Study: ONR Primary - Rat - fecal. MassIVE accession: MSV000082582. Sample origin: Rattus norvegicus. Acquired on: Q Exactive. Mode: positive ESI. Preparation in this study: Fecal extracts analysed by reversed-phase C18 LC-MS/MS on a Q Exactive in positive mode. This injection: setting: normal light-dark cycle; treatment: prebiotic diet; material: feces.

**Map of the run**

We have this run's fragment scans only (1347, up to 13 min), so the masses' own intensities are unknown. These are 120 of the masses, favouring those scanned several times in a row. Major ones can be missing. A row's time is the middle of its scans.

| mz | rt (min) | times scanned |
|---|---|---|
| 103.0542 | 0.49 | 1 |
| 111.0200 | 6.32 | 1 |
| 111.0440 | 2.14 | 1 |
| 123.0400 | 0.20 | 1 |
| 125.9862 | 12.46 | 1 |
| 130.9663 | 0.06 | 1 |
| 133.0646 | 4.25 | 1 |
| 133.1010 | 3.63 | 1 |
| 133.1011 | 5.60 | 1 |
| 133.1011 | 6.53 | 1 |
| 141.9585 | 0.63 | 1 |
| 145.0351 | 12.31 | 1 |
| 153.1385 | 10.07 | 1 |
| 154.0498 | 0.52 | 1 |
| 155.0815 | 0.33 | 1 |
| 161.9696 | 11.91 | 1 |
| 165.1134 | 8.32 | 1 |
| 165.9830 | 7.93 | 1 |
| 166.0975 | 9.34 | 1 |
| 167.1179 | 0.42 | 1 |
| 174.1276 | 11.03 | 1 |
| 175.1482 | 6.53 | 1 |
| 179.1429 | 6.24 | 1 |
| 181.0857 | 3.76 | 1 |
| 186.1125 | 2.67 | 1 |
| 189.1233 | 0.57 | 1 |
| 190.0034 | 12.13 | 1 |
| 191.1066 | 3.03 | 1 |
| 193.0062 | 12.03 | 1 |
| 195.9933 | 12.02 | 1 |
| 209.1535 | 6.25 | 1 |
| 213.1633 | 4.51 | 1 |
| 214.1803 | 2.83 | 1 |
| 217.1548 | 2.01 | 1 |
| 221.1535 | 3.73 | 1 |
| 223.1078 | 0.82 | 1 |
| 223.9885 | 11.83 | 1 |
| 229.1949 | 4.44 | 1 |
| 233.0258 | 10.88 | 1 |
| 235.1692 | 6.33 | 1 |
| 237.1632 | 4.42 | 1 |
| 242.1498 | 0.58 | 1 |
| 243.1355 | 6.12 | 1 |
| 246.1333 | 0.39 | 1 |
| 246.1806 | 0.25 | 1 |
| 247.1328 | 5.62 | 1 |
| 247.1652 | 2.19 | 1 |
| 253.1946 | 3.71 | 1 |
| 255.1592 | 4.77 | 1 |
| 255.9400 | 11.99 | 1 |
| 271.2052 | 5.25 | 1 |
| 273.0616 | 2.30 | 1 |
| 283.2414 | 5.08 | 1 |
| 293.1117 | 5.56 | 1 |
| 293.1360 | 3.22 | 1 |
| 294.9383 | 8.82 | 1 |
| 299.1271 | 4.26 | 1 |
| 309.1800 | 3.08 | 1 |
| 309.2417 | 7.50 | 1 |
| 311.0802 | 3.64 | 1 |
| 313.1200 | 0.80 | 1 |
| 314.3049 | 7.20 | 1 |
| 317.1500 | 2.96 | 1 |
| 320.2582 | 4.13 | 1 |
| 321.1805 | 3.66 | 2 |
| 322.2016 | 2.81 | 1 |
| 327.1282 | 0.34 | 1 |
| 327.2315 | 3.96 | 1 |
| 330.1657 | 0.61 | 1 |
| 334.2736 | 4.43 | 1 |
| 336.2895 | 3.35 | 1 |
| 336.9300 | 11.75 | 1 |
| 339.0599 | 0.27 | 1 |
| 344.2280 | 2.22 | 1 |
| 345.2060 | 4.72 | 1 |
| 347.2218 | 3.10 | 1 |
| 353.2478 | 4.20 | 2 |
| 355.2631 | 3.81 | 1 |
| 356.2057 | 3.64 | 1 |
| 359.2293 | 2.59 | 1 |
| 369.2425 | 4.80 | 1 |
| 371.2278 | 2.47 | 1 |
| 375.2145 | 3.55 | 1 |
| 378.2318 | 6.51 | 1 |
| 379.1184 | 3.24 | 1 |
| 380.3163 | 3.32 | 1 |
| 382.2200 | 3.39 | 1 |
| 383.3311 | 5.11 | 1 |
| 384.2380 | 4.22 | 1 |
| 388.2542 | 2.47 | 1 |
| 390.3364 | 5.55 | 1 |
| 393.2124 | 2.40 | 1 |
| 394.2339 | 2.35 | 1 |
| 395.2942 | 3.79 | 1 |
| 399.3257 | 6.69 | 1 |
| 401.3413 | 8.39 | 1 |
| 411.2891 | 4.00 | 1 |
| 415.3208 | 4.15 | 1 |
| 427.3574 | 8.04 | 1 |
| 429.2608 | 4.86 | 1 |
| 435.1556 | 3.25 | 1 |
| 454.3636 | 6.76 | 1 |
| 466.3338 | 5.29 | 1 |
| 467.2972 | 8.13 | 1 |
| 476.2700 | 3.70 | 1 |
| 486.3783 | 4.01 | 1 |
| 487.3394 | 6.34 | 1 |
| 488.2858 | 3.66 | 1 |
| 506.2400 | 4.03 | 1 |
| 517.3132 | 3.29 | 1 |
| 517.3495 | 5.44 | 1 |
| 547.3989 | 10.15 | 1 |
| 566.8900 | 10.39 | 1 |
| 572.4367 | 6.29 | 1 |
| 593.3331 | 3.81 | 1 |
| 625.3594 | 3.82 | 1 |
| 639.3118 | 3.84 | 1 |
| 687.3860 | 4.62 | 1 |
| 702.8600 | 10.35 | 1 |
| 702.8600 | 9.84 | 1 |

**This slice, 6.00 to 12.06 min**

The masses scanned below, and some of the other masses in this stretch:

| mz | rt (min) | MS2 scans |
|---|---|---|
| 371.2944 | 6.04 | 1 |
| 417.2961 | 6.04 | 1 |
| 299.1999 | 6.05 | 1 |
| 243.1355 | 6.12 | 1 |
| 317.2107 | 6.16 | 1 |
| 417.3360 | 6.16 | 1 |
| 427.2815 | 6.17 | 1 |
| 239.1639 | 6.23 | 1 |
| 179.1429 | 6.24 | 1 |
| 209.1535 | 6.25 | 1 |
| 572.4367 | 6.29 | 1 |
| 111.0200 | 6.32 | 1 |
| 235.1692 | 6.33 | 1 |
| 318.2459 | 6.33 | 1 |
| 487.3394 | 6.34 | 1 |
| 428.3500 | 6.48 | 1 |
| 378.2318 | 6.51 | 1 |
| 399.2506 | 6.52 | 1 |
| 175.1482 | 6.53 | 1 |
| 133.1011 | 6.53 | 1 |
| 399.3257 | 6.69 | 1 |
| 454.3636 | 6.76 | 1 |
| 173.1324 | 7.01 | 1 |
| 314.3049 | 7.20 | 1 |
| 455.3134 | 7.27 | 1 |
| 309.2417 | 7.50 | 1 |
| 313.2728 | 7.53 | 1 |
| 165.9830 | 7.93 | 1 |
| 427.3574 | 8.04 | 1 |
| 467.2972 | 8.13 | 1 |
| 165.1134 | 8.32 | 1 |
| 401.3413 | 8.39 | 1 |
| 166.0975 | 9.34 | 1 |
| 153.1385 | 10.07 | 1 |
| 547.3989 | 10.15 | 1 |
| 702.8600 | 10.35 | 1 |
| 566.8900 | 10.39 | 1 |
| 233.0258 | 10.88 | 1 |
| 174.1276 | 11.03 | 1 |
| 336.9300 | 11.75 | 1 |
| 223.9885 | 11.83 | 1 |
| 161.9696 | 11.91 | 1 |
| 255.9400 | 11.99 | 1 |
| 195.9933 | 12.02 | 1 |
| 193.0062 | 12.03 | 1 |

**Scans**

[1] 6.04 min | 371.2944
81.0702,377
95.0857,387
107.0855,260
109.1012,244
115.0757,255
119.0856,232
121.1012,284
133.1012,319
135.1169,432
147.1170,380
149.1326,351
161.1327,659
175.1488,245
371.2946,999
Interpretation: Composition C25H39O2+; not identified further. Likely class: Steroids and steroid derivatives.
Peak formulas, by exact mass:
  81.0702 C6H9+
  95.0857 C7H11+
  107.0855 C8H11+
  109.1012 C8H13+
  115.0757 C6H11O2+
  119.0856 C9H11+
  121.1012 C9H13+
  133.1012 C10H13+
  135.1169 C10H15+
  147.1170 C11H15+
  149.1326 C11H17+
  161.1327 C12H17+
  175.1488 C13H19+
  371.2946 C25H39O2+ (precursor)

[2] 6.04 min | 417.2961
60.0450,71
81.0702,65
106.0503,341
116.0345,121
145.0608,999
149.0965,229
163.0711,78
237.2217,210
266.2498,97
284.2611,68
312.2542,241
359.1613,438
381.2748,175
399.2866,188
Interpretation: C21H41N2O6+; most likely C21H40N2O6 as [M+H]+. No structure assigned. Likely class: Carboxylic acids and derivatives.
Peak formulas, by exact mass:
  60.0450 C2H6NO+
  81.0702 C6H9+
  106.0503 C3H8NO3+
  116.0345 C4H6NO3+
  145.0608 C5H9N2O3+
  149.0965 C10H13O+
  163.0711 C5H11N2O4+
  237.2217 C16H29O+
  312.2542 C18H34NO3+
  381.2748 C21H37N2O4+ loss of 2 H2O
  399.2866 C21H39N2O5+ loss of H2O
Structure candidates for C21H40N2O6 [M+H]+, most likely first:
  CCCCCCCCCCCCCC(O)CC(=O)NCC(=O)NC(CO)C(=O)O (in silico) 15%
  CC(C)CCCCCCCCCCC(O)CC(=O)NCC(=O)NC(CO)C(=O)O (in silico) 6%
  not listed 79%

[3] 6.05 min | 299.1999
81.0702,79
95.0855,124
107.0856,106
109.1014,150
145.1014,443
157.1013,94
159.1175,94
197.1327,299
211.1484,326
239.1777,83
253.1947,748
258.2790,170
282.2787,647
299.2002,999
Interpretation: Composition C20H27O2+; not identified further. Likely class: Prenol lipids.
Peak formulas, by exact mass:
  81.0702 C6H9+
  95.0855 C7H11+
  107.0856 C8H11+
  109.1014 C8H13+
  145.1014 C11H13+
  157.1013 C12H13+
  159.1175 C12H15+
  197.1327 C15H17+
  211.1484 C16H19+ loss of C4H8O2
  253.1947 C19H25+ loss of CH2O2
  299.2002 C20H27O2+ (precursor)
Structure candidates for C20H28O3 [M+H-H2O]+, most likely first:
  CC(C)(O)c1ccc2c(c1)CCC1C(C)(C(=O)O)CCCC21C 26%
  CC(C)c1ccc2c(c1)C(O)CC1C(C)(C(=O)O)CCCC21C 4%
  not listed 70%

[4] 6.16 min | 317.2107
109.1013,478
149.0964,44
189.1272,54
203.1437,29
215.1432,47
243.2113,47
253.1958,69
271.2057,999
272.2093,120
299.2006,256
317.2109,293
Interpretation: Composition C20H29O3+; not identified further.
Peak formulas, by exact mass:
  109.1013 C8H13+
  149.0964 C10H13O+
  189.1272 C13H17O+
  215.1432 C15H19O+
  243.2113 C18H27+ loss of C2H2O3
  253.1958 C19H25+ loss of CH2O2 + H2O
  271.2057 C19H27O+ loss of CH2O2
  299.2006 C20H27O2+ loss of H2O
  317.2109 C20H29O3+ (precursor)

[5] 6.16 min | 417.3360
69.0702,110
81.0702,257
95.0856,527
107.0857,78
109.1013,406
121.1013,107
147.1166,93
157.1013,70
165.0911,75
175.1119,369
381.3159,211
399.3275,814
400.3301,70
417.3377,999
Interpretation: C27H45O3+; most likely C27H44O3 as [M+H]+. No structure assigned. Likely class: Steroids and steroid derivatives.
Peak formulas, by exact mass:
  69.0702 C5H9+
  81.0702 C6H9+
  95.0856 C7H11+
  107.0857 C8H11+
  109.1013 C8H13+
  121.1013 C9H13+
  147.1166 C11H15+
  157.1013 C12H13+
  165.0911 C10H13O2+
  175.1119 C12H15O+
  381.3159 C27H41O+ loss of 2 H2O
  399.3275 C27H43O2+ loss of H2O
  417.3377 C27H45O3+ (precursor)
Structure candidates for C27H44O3 [M+H]+, most likely first:
  3beta,26-dihydroxycholest-5-en-7-one, CC(CO)CCCC(C)C1CCC2C3C(=O)C=C4CC(O)CCC4(C)C3CCC12C 14%
  7-keto-25-hydroxycholesterol, CC(CCCC(C)(C)O)C1CCC2C3C(=O)C=C4CC(O)CCC4(C)C3CCC12C 4%
  CC(CCC(C)(C)O)C1CCC2C3C(=O)C=C4CC(C)(O)CCC4(C)C3CCC12C 3%
  not listed 79%

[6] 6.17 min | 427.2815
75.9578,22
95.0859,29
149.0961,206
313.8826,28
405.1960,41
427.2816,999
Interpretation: [M+Na]+ of C25H40O4: methyl (3alpha)-3-hydroxy-12-oxocholan-24-oate, COC(=O)CCC(C)C1CCC2C3CCC4CC(O)CCC4(C)C3CC(=O)C12C, or an isomer much like it. Likely class: Steroids and steroid derivatives. Another ion of the same compound would help confirm this.
Peak formulas, by exact mass:
  95.0859 C7H11+
  149.0961 C10H13O+
  427.2816 C25H40NaO4+ (precursor)

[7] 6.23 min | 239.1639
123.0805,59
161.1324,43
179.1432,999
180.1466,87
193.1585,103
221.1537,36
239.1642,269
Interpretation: Composition C14H23O3+; not identified further.
Peak formulas, by exact mass:
  123.0805 C8H11O+
  161.1324 C12H17+ loss of C2H6O3
  179.1432 C12H19O+ loss of C2H4O2
  193.1585 C13H21O+ loss of CH2O2
  239.1642 C14H23O3+ (precursor)

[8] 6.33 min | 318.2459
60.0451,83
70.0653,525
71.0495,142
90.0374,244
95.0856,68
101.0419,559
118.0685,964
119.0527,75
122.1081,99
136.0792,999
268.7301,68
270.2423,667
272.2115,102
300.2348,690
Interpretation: C17H36NO2S+; most likely C17H35NO2S as [M+H]+. No structure assigned.
Peak formulas, by exact mass:
  60.0451 C2H6NO+
  70.0653 C4H8N+
  71.0495 C4H7O+
  90.0374 C3H8NS+
  95.0856 C7H11+
  101.0419 C5H9S+
  118.0685 C5H12NS+
  119.0527 C5H11OS+
  136.0792 C5H14NOS+
  270.2423 C16H32NO2+ loss of CH4S
  300.2348 C17H34NOS+ loss of H2O
Structure candidates for C17H35NO2S [M+H]+, most likely first:
  N-(1-hydroxy-4-methylsulfanylbutan-2-yl)dodecanamide, CCCCCCCCCCCC(=O)NC(CO)CCSC 23%
  not listed 77%

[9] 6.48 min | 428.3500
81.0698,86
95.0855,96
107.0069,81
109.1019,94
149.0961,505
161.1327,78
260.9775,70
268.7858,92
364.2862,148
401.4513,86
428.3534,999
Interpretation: Ion formula probably C28H46NO2+. A better scan would help confirm this.
Peak formulas, by exact mass:
  81.0698 C6H9+
  95.0855 C7H11+
  109.1019 C8H13+
  149.0961 C10H13O+
  161.1327 C12H17+
  428.3534 C28H46NO2+ (precursor)

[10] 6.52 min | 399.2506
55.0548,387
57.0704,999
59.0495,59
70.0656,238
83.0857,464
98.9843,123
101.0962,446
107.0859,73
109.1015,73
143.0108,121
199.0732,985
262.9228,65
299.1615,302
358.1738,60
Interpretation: Precursor ion composition C20H35N2O6+; no structure assigned.
Peak formulas, by exact mass:
  55.0548 C4H7+
  57.0704 C4H9+
  59.0495 C3H7O+
  70.0656 C4H8N+
  83.0857 C6H11+
  101.0962 C6H13O+
  107.0859 C8H11+
  109.1015 C8H13+
  299.1615 C14H23N2O5+

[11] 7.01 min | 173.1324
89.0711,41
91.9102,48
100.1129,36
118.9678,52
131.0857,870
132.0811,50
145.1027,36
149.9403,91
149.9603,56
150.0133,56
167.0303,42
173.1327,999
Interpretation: Composition C13H17+; not identified further. A better scan would help confirm this.
Peak formulas, by exact mass:
  131.0857 C10H11+ loss of C3H6
  173.1327 C13H17+ (precursor)

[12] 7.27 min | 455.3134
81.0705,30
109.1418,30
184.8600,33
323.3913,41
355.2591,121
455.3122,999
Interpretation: Ion formula probably C27H44NaO4+. A better scan would help confirm this.

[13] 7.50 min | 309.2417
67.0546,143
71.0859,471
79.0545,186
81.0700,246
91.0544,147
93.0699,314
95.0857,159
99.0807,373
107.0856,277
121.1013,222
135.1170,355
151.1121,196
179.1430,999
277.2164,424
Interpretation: A weak lead: FA 18:3;O methyl ester, C19H32O3, [M+H]+.
Peak formulas, by exact mass:
  67.0546 C5H7+
  71.0859 C5H11+
  79.0545 C6H7+
  81.0700 C6H9+
  91.0544 C7H7+
  93.0699 C7H9+
  95.0857 C7H11+
  99.0807 C6H11O+
  107.0856 C8H11+
  121.1013 C9H13+
  135.1170 C10H15+
  151.1121 C10H15O+
  179.1430 C12H19O+
  277.2164 C18H29O2+ loss of CH4O

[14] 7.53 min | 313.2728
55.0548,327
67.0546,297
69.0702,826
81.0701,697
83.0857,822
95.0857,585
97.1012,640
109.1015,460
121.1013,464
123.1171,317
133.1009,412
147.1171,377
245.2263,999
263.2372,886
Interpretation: Probably FA 18:1;O methyl ester, C19H36O3, as [M+H]+.
Peak formulas, by exact mass:
  55.0548 C4H7+
  67.0546 C5H7+
  69.0702 C5H9+
  81.0701 C6H9+
  83.0857 C6H11+
  95.0857 C7H11+
  97.1012 C7H13+
  109.1015 C8H13+
  121.1013 C9H13+
  123.1171 C9H15+
  133.1009 C10H13+
  147.1171 C11H15+
  245.2263 C18H29+
  263.2372 C18H31O+

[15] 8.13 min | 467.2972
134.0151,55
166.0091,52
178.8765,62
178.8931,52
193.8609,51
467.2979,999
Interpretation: Ion formula probably C24H44NaO7+. A better scan would help confirm this.

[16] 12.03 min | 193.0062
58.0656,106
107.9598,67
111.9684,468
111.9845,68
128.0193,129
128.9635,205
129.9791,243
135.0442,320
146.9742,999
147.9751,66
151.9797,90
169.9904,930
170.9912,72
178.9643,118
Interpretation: Reads as inorganic or metal-containing ion.

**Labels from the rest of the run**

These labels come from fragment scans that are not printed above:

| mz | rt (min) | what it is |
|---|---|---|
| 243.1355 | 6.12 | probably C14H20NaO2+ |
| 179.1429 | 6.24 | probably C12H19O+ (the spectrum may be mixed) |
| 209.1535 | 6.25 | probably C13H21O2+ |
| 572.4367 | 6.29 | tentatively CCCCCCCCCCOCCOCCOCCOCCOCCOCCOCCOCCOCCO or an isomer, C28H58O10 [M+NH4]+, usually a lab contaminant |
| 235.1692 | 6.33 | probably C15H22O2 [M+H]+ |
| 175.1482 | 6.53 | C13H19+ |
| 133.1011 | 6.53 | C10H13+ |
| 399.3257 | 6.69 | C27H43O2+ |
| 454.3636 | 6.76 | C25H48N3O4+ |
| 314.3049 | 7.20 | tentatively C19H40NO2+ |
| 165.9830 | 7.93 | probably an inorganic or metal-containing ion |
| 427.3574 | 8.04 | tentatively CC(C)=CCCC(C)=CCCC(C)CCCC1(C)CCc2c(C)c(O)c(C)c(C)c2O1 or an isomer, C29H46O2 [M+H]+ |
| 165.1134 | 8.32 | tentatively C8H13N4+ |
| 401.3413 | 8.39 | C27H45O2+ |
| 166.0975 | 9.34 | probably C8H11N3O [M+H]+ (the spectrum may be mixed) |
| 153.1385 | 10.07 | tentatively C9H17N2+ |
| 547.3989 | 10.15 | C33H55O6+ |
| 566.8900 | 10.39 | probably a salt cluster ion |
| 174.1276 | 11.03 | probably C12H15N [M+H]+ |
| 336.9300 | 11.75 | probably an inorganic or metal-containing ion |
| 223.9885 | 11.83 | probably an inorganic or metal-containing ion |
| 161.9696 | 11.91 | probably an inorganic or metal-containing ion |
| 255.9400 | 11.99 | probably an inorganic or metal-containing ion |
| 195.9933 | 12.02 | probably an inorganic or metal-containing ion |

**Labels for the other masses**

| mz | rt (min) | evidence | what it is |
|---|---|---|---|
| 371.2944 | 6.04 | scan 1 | C25H39O2+ |
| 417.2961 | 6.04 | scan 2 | probably C21H40N2O6 [M+H]+ |
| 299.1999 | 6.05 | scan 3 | C20H27O2+ |
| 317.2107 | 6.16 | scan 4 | C20H29O3+ |
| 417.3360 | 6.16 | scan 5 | probably C27H44O3 [M+H]+ |
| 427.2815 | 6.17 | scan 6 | likely methyl (3alpha)-3-hydroxy-12-oxocholan-24-oate or an isomer, C25H40O4 [M+Na]+ |
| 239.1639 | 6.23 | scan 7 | C14H23O3+ |
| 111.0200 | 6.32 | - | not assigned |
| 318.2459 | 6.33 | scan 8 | probably C17H35NO2S [M+H]+ |
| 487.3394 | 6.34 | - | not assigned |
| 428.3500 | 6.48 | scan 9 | tentatively C28H46NO2+ |
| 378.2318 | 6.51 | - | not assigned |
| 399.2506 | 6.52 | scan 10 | C20H35N2O6+ |
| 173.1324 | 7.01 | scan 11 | probably C13H17+ |
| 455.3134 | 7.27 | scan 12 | tentatively C27H44NaO4+ |
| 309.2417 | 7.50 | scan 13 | tentatively FA 18:3;O methyl ester, C19H32O3 [M+H]+ |
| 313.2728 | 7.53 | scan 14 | likely FA 18:1;O methyl ester, C19H36O3 [M+H]+ |
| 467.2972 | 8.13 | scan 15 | tentatively C24H44NaO7+ |
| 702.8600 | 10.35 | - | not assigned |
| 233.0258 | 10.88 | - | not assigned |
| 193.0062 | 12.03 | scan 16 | probably an inorganic or metal-containing ion |